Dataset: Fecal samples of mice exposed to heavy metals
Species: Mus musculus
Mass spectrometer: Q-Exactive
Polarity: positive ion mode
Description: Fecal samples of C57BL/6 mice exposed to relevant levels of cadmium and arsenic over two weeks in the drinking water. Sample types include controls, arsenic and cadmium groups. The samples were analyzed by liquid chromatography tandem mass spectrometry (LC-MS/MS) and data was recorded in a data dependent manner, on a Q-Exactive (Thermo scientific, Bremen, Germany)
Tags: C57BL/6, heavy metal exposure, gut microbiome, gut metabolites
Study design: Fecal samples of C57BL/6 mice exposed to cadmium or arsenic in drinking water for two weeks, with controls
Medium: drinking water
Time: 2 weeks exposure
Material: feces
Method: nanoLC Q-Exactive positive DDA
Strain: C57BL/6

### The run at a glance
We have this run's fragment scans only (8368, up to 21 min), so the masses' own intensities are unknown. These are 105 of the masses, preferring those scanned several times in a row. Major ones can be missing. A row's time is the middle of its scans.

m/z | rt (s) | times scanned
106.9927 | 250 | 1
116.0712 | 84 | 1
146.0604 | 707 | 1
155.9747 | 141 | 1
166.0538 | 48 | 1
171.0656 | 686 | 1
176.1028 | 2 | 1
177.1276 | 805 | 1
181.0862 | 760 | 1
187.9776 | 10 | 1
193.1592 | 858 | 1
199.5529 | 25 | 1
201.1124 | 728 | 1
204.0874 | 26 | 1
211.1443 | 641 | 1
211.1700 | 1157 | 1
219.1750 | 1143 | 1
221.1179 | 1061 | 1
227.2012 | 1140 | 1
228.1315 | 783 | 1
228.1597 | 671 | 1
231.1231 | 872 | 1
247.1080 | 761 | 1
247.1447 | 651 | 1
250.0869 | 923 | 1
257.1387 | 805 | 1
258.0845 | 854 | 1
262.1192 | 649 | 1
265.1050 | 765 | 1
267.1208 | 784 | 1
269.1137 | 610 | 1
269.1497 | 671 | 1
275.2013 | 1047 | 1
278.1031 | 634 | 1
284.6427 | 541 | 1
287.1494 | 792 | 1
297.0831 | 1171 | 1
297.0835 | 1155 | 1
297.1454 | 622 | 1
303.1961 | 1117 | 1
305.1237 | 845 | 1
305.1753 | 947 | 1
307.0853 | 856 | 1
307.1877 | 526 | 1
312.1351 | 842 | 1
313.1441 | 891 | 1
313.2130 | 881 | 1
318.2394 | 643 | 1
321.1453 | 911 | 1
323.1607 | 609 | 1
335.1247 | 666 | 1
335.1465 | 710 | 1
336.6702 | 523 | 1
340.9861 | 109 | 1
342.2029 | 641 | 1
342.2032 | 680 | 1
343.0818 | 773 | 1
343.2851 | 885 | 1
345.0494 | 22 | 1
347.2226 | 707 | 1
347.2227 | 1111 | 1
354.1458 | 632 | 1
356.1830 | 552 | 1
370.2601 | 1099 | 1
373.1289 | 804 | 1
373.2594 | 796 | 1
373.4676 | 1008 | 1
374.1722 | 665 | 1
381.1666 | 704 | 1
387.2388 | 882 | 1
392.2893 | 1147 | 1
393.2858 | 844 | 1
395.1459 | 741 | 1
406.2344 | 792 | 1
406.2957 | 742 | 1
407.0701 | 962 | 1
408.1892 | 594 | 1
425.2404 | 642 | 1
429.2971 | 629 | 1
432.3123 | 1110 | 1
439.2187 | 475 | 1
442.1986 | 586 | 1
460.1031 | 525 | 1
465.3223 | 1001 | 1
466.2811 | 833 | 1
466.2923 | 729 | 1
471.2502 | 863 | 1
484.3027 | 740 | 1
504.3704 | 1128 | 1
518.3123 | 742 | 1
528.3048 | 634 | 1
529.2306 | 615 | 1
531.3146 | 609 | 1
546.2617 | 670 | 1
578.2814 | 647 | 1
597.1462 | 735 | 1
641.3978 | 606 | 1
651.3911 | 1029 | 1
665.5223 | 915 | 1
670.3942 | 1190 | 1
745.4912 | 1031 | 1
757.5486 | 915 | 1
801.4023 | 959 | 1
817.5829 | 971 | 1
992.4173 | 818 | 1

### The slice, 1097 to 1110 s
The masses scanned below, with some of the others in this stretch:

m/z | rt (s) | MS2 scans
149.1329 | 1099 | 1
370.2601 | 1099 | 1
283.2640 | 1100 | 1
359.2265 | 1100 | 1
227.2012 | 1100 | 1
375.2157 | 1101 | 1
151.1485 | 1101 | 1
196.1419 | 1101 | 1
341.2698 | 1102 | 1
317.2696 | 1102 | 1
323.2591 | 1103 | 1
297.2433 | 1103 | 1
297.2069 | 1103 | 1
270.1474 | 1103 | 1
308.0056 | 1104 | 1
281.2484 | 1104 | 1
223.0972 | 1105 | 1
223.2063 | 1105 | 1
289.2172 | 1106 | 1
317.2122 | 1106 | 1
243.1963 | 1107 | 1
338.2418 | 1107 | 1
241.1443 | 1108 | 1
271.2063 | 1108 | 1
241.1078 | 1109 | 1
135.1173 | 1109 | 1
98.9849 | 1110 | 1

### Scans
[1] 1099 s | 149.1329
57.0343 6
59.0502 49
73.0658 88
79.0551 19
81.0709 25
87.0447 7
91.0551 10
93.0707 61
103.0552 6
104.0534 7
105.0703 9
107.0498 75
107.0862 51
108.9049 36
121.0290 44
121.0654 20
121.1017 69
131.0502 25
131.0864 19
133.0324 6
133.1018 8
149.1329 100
The ion is C11H17+.

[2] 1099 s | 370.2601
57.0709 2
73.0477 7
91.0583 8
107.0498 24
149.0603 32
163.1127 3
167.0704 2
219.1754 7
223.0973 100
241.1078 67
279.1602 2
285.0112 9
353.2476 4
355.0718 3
The ion is C20H36NO5+. (p = 0.98).
Peak assignments: 241.1078 C12H17O5+; 219.1754 C15H23O+; 149.0603 C9H9O2+; 107.0498 C7H7O+

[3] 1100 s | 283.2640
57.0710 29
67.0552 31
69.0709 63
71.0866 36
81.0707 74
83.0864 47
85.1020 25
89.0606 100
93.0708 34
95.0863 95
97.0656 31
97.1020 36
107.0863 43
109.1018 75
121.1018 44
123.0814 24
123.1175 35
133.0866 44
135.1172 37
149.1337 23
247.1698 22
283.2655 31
C18H35O2+; most likely C18H34O2 as [M+H]+. No structure assigned. (p = 0.80).
Peak assignments: 283.2655 C18H35O2+ precursor; 149.1337 C11H17+; 135.1172 C10H15+; 123.1175 C9H15+; 123.0814 C8H11O+; 121.1018 C9H13+; 109.1018 C8H13+; 107.0863 C8H11+; 97.1020 C7H13+; 97.0656 C6H9O+; 95.0863 C7H11+; 93.0708 C7H9+; 85.1020 C6H13+; 83.0864 C6H11+; 81.0707 C6H9+; 71.0866 C5H11+; 69.0709 C5H9+; 67.0552 C5H7+; 57.0710 C4H9+

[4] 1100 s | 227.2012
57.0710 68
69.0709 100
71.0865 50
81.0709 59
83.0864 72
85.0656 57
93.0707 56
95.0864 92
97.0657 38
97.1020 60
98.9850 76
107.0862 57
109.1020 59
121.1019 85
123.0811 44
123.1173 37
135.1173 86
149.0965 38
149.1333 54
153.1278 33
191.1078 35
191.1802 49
C14H27O2+; most likely C14H26O2 as [M+H]+. No structure assigned. (p = 0.96). Likely class: Fatty Acyls.
Peak assignments: 191.1802 C14H23+; 153.1278 C10H17O+; 149.1333 C11H17+; 123.1173 C9H15+; 123.0811 C8H11O+; 121.1019 C9H13+; 109.1020 C8H13+; 107.0862 C8H11+; 97.1020 C7H13+; 97.0657 C6H9O+; 95.0864 C7H11+; 93.0707 C7H9+; 85.0656 C5H9O+; 83.0864 C6H11+; 81.0709 C6H9+; 71.0865 C5H11+; 69.0709 C5H9+; 57.0710 C4H9+

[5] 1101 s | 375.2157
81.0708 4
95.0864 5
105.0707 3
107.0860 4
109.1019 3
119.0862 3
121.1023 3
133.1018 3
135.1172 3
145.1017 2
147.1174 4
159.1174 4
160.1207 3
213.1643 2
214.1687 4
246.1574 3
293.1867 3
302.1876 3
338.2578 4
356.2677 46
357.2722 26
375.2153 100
The ion is C20H32NaO5+. This ion alone may not settle the call.

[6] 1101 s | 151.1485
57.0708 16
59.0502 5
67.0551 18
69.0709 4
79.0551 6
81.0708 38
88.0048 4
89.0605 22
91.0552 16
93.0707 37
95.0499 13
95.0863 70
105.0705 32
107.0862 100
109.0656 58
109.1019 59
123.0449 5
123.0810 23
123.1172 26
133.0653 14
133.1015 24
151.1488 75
The ion is C11H19+. (p = 1.00).
Peak assignments: 151.1488 C11H19+ precursor; 123.1172 C9H15+; 109.1019 C8H13+; 107.0862 C8H11+; 95.0863 C7H11+; 93.0707 C7H9+; 81.0708 C6H9+; 79.0551 C6H7+; 67.0551 C5H7+; 57.0708 C4H9+

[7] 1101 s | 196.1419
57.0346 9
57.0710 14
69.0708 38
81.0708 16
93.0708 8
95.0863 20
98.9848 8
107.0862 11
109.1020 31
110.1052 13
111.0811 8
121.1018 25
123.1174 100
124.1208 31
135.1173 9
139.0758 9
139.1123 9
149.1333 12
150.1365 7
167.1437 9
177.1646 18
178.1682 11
The ion is C12H19O2+. What was isolated is the M+1 isotope of that ion. (p = 0.93)

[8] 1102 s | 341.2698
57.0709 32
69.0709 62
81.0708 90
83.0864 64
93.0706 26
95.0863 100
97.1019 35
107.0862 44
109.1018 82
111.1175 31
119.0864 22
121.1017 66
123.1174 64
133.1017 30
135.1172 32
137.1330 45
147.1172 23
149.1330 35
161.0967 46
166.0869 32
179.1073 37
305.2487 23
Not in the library, but it fragments like FA 20:3 offset by +34.0055 = +H2O2. Ion C20H37O4+, neutral C20H36O4. Treat the relationship as a lead only.
Peak assignments: 305.2487 C20H33O2+; 179.1073 C11H15O2+; 149.1330 C11H17+; 147.1172 C11H15+; 137.1330 C10H17+; 135.1172 C10H15+; 133.1017 C10H13+; 123.1174 C9H15+; 121.1017 C9H13+; 119.0864 C9H11+; 111.1175 C8H15+; 109.1018 C8H13+; 107.0862 C8H11+; 97.1019 C7H13+; 95.0863 C7H11+; 93.0706 C7H9+; 83.0864 C6H11+; 81.0708 C6H9+; 69.0709 C5H9+; 57.0709 C4H9+

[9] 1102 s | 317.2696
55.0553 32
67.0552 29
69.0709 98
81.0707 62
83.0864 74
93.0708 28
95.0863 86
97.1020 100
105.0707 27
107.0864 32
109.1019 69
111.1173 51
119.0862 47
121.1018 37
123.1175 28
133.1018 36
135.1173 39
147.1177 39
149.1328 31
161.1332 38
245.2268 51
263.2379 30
Likely 9,10-Dihydroxystearic acid, CCCCCCCCC(O)C(O)CCCCCCCC(=O)O or a close isomer (C18H36O4, [M+H]+). (p = 0.84). Likely class: Fatty Acyls.
Peak assignments: 263.2379 C18H31O+; 245.2268 C18H29+; 161.1332 C12H17+; 149.1328 C11H17+; 147.1177 C11H15+; 135.1173 C10H15+; 133.1018 C10H13+; 123.1175 C9H15+; 121.1018 C9H13+; 119.0862 C9H11+; 111.1173 C8H15+; 109.1019 C8H13+; 107.0864 C8H11+; 105.0707 C8H9+; 97.1020 C7H13+; 95.0863 C7H11+; 93.0708 C7H9+; 83.0864 C6H11+; 81.0707 C6H9+; 69.0709 C5H9+; 67.0552 C5H7+; 55.0553 C4H7+

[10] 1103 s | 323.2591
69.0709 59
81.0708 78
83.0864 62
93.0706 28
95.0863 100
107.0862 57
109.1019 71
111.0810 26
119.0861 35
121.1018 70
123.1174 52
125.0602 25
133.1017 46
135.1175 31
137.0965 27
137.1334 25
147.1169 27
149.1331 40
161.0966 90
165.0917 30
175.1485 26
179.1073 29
Level 3: related to FA 20:4, with +H2O (+18.0106 Da). That gives C20H35O3+. Likely change: water added: a hydrated form, or a less dehydrated ion of the same compound. The scaffold is a hypothesis.
Peak assignments: 179.1073 C11H15O2+; 175.1485 C13H19+; 165.0917 C10H13O2+; 161.0966 C11H13O+; 149.1331 C11H17+; 147.1169 C11H15+; 137.0965 C9H13O+; 135.1175 C10H15+; 133.1017 C10H13+; 123.1174 C9H15+; 121.1018 C9H13+; 119.0861 C9H11+; 111.0810 C7H11O+; 109.1019 C8H13+; 107.0862 C8H11+; 95.0863 C7H11+; 93.0706 C7H9+; 83.0864 C6H11+; 81.0708 C6H9+; 69.0709 C5H9+

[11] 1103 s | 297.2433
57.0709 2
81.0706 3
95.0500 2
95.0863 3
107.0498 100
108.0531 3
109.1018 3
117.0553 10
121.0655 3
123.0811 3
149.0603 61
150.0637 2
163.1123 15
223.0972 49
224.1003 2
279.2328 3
The ion is C18H33O3+. (p = 1.00).
Peak assignments: 163.1123 C11H15O+; 117.0553 C5H9O3+; 107.0498 C7H7O+

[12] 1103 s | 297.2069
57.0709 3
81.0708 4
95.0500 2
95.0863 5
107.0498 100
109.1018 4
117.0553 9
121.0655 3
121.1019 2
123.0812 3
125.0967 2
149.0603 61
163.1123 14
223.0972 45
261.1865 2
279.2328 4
Tentative composition C17H29O4+. (p = 0.63).
Peak assignments: 163.1123 C11H15O+; 149.0603 C9H9O2+; 117.0553 C5H9O3+; 107.0498 C7H7O+; 95.0863 C7H11+

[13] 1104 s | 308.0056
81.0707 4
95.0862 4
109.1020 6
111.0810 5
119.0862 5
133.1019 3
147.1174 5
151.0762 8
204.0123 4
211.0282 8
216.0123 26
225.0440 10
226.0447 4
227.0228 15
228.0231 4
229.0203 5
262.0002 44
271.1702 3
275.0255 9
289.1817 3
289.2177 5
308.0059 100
Losses from the precursor: CH2O2 to 262.0002. By mass alone: 95.0862 C7H11+, 81.0707 C6H9+.

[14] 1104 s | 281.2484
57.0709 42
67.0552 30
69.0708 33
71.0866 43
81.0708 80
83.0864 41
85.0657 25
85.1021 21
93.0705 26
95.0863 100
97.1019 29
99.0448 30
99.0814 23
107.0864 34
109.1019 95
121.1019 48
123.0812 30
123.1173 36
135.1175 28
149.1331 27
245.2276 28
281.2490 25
The ion is C18H33O2+. (p = 1.00).
Peak assignments: 281.2490 C18H33O2+ precursor; 245.2276 C18H29+; 149.1331 C11H17+; 135.1175 C10H15+; 123.1173 C9H15+; 123.0812 C8H11O+; 121.1019 C9H13+; 109.1019 C8H13+; 107.0864 C8H11+; 99.0814 C6H11O+; 99.0448 C5H7O2+; 97.1019 C7H13+; 95.0863 C7H11+; 93.0705 C7H9+; 85.1021 C6H13+; 85.0657 C5H9O+; 83.0864 C6H11+; 81.0708 C6H9+; 71.0866 C5H11+; 69.0708 C5H9+; 67.0552 C5H7+; 57.0709 C4H9+

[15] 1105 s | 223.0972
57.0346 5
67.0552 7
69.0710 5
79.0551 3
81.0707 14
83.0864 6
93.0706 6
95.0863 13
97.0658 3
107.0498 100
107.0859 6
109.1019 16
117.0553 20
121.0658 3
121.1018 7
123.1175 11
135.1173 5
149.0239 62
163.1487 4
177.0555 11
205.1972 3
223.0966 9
C12H15O4+; most likely C12H14O4 as [M+H]+. No structure assigned. (p = 0.89).
Peak assignments: 223.0966 C12H15O4+ precursor; 177.0555 C10H9O3+; 149.0239 C8H5O3+; 135.1173 C10H15+; 123.1175 C9H15+; 121.1018 C9H13+; 117.0553 C5H9O3+; 109.1019 C8H13+; 107.0859 C8H11+; 107.0498 C7H7O+; 95.0863 C7H11+; 93.0706 C7H9+; 83.0864 C6H11+; 81.0707 C6H9+; 69.0710 C5H9+; 67.0552 C5H7+; 57.0346 C3H5O+

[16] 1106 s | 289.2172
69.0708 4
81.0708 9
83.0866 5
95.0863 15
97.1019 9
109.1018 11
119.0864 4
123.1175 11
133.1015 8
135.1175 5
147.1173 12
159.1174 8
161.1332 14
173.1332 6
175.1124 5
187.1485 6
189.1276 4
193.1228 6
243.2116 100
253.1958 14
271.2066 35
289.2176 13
The ion is C19H29O2+. (p = 1.00).
Peak assignments: 289.2176 C19H29O2+ precursor; 271.2066 C19H27O+; 253.1958 C19H25+; 243.2116 C18H27+; 193.1228 C12H17O2+; 189.1276 C13H17O+; 187.1485 C14H19+; 175.1124 C12H15O+; 173.1332 C13H17+; 161.1332 C12H17+; 159.1174 C12H15+; 147.1173 C11H15+; 135.1175 C10H15+; 133.1015 C10H13+; 123.1175 C9H15+; 119.0864 C9H11+; 109.1018 C8H13+; 97.1019 C7H13+; 95.0863 C7H11+; 83.0866 C6H11+; 81.0708 C6H9+

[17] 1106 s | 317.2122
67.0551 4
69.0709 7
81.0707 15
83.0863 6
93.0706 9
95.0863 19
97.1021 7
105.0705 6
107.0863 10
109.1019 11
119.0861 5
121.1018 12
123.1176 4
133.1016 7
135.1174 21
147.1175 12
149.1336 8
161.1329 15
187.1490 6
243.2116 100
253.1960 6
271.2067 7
The ion is C20H29O3+. (p = 1.00).
Peak assignments: 271.2067 C19H27O+; 253.1960 C19H25+; 243.2116 C18H27+; 187.1490 C14H19+; 161.1329 C12H17+; 149.1336 C11H17+; 147.1175 C11H15+; 135.1174 C10H15+; 133.1016 C10H13+; 121.1018 C9H13+; 119.0861 C9H11+; 109.1019 C8H13+; 107.0863 C8H11+; 105.0705 C8H9+; 97.1021 C7H13+; 95.0863 C7H11+; 93.0706 C7H9+; 83.0863 C6H11+; 81.0707 C6H9+; 69.0709 C5H9+

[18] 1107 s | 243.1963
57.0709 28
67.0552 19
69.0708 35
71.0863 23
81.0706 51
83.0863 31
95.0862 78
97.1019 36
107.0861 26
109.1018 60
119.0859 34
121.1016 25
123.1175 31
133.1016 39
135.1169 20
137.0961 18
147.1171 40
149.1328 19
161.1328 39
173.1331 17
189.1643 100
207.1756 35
The ion is C14H27O3+. (p = 1.00).
Peak assignments: 207.1756 C14H23O+; 189.1643 C14H21+; 173.1331 C13H17+; 161.1328 C12H17+; 149.1328 C11H17+; 147.1171 C11H15+; 133.1016 C10H13+; 123.1175 C9H15+; 121.1016 C9H13+; 119.0859 C9H11+; 109.1018 C8H13+; 107.0861 C8H11+; 97.1019 C7H13+; 95.0862 C7H11+; 83.0863 C6H11+; 81.0706 C6H9+; 71.0863 C5H11+; 69.0708 C5H9+; 67.0552 C5H7+; 57.0709 C4H9+

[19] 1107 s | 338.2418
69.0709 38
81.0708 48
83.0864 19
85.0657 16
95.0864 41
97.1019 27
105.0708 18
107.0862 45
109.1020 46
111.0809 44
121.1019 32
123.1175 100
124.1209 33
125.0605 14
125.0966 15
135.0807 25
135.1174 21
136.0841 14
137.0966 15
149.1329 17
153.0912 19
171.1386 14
By mass alone: 135.1174 C10H15+, 125.0605 C7H9O2+, 123.1175 C9H15+, 121.1019 C9H13+, 111.0809 C7H11O+, 109.1020 C8H13+, 107.0862 C8H11+, 105.0708 C8H9+, 97.1019 C7H13+, 95.0864 C7H11+, 85.0657 C5H9O+, 83.0864 C6H11+, 81.0708 C6H9+, 69.0709 C5H9+.

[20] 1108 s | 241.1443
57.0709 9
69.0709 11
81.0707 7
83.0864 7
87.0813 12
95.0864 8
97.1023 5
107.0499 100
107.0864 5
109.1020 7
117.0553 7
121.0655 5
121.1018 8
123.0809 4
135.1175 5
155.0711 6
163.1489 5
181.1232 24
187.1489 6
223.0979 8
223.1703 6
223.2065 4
C13H21O4+; most likely C13H20O4 as [M+H]+. No structure assigned. (p = 0.82).
Peak assignments: 181.1232 C11H17O2+; 163.1489 C12H19+; 155.0711 C8H11O3+; 135.1175 C10H15+; 121.1018 C9H13+; 121.0655 C8H9O+; 117.0553 C5H9O3+; 109.1020 C8H13+; 107.0864 C8H11+; 107.0499 C7H7O+; 97.1023 C7H13+; 95.0864 C7H11+; 87.0813 C5H11O+; 83.0864 C6H11+; 81.0707 C6H9+; 69.0709 C5H9+; 57.0709 C4H9+

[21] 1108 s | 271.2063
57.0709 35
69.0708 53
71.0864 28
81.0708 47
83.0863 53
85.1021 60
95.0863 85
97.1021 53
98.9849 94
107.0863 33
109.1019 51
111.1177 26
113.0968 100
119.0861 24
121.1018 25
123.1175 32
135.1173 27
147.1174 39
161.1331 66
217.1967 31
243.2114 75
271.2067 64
Tentative composition C19H27O+. (p = 0.89).
Peak assignments: 271.2067 C19H27O+ precursor; 243.2114 C18H27+; 217.1967 C16H25+; 161.1331 C12H17+; 147.1174 C11H15+; 135.1173 C10H15+; 123.1175 C9H15+; 121.1018 C9H13+; 119.0861 C9H11+; 113.0968 C7H13O+; 111.1177 C8H15+; 109.1019 C8H13+; 107.0863 C8H11+; 97.1021 C7H13+; 95.0863 C7H11+; 85.1021 C6H13+; 83.0863 C6H11+; 81.0708 C6H9+; 71.0864 C5H11+; 69.0708 C5H9+; 57.0709 C4H9+

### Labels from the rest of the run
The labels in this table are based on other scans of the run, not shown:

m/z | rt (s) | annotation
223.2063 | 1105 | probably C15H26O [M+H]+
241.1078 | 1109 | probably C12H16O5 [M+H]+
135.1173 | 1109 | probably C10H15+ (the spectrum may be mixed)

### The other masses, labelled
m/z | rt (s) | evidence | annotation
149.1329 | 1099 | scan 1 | probably C11H17+
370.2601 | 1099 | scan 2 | C20H36NO5+
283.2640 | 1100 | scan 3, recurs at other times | probably C18H34O2 [M+H]+ (perhaps background, or a peak's tail)
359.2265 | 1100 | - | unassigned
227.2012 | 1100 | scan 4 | probably C14H26O2 [M+H]+
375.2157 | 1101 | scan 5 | probably C20H32NaO5+
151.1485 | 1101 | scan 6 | C11H19+
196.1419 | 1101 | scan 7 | perhaps an isotope peak of C12H19O2+
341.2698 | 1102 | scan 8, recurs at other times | C20H37O4+ (perhaps background, or a peak's tail)
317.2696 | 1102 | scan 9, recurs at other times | likely 9,10-Dihydroxystearic acid or an isomer, C18H36O4 [M+H]+ (perhaps background, or a peak's tail)
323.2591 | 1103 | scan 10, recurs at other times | C20H35O3+ (perhaps background, or a peak's tail)
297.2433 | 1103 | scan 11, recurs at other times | C18H33O3+ (perhaps background, or a peak's tail)
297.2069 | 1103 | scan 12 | tentatively C17H29O4+
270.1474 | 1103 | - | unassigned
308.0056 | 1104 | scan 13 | unassigned
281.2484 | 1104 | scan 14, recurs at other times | C18H33O2+ (perhaps background, or a peak's tail)
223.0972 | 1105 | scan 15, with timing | probably [M+H-H2O]+ of the molecule that gives 241.1078 (C12H16O5)
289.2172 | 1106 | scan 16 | C19H29O2+
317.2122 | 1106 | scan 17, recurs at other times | C20H29O3+ (perhaps background, or a peak's tail)
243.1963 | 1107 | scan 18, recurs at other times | C14H27O3+ (perhaps background, or a peak's tail)
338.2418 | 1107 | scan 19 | unassigned
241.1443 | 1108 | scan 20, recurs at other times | probably C13H20O4 [M+H]+ (perhaps background, or a peak's tail)
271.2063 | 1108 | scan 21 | tentatively C19H27O+
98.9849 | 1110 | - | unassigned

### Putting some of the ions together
- At 1109 s, 2 masses probably come from one molecule, C12H16O5: 241.1078 [M+H]+ and 223.0972 [M+H-H2O]+.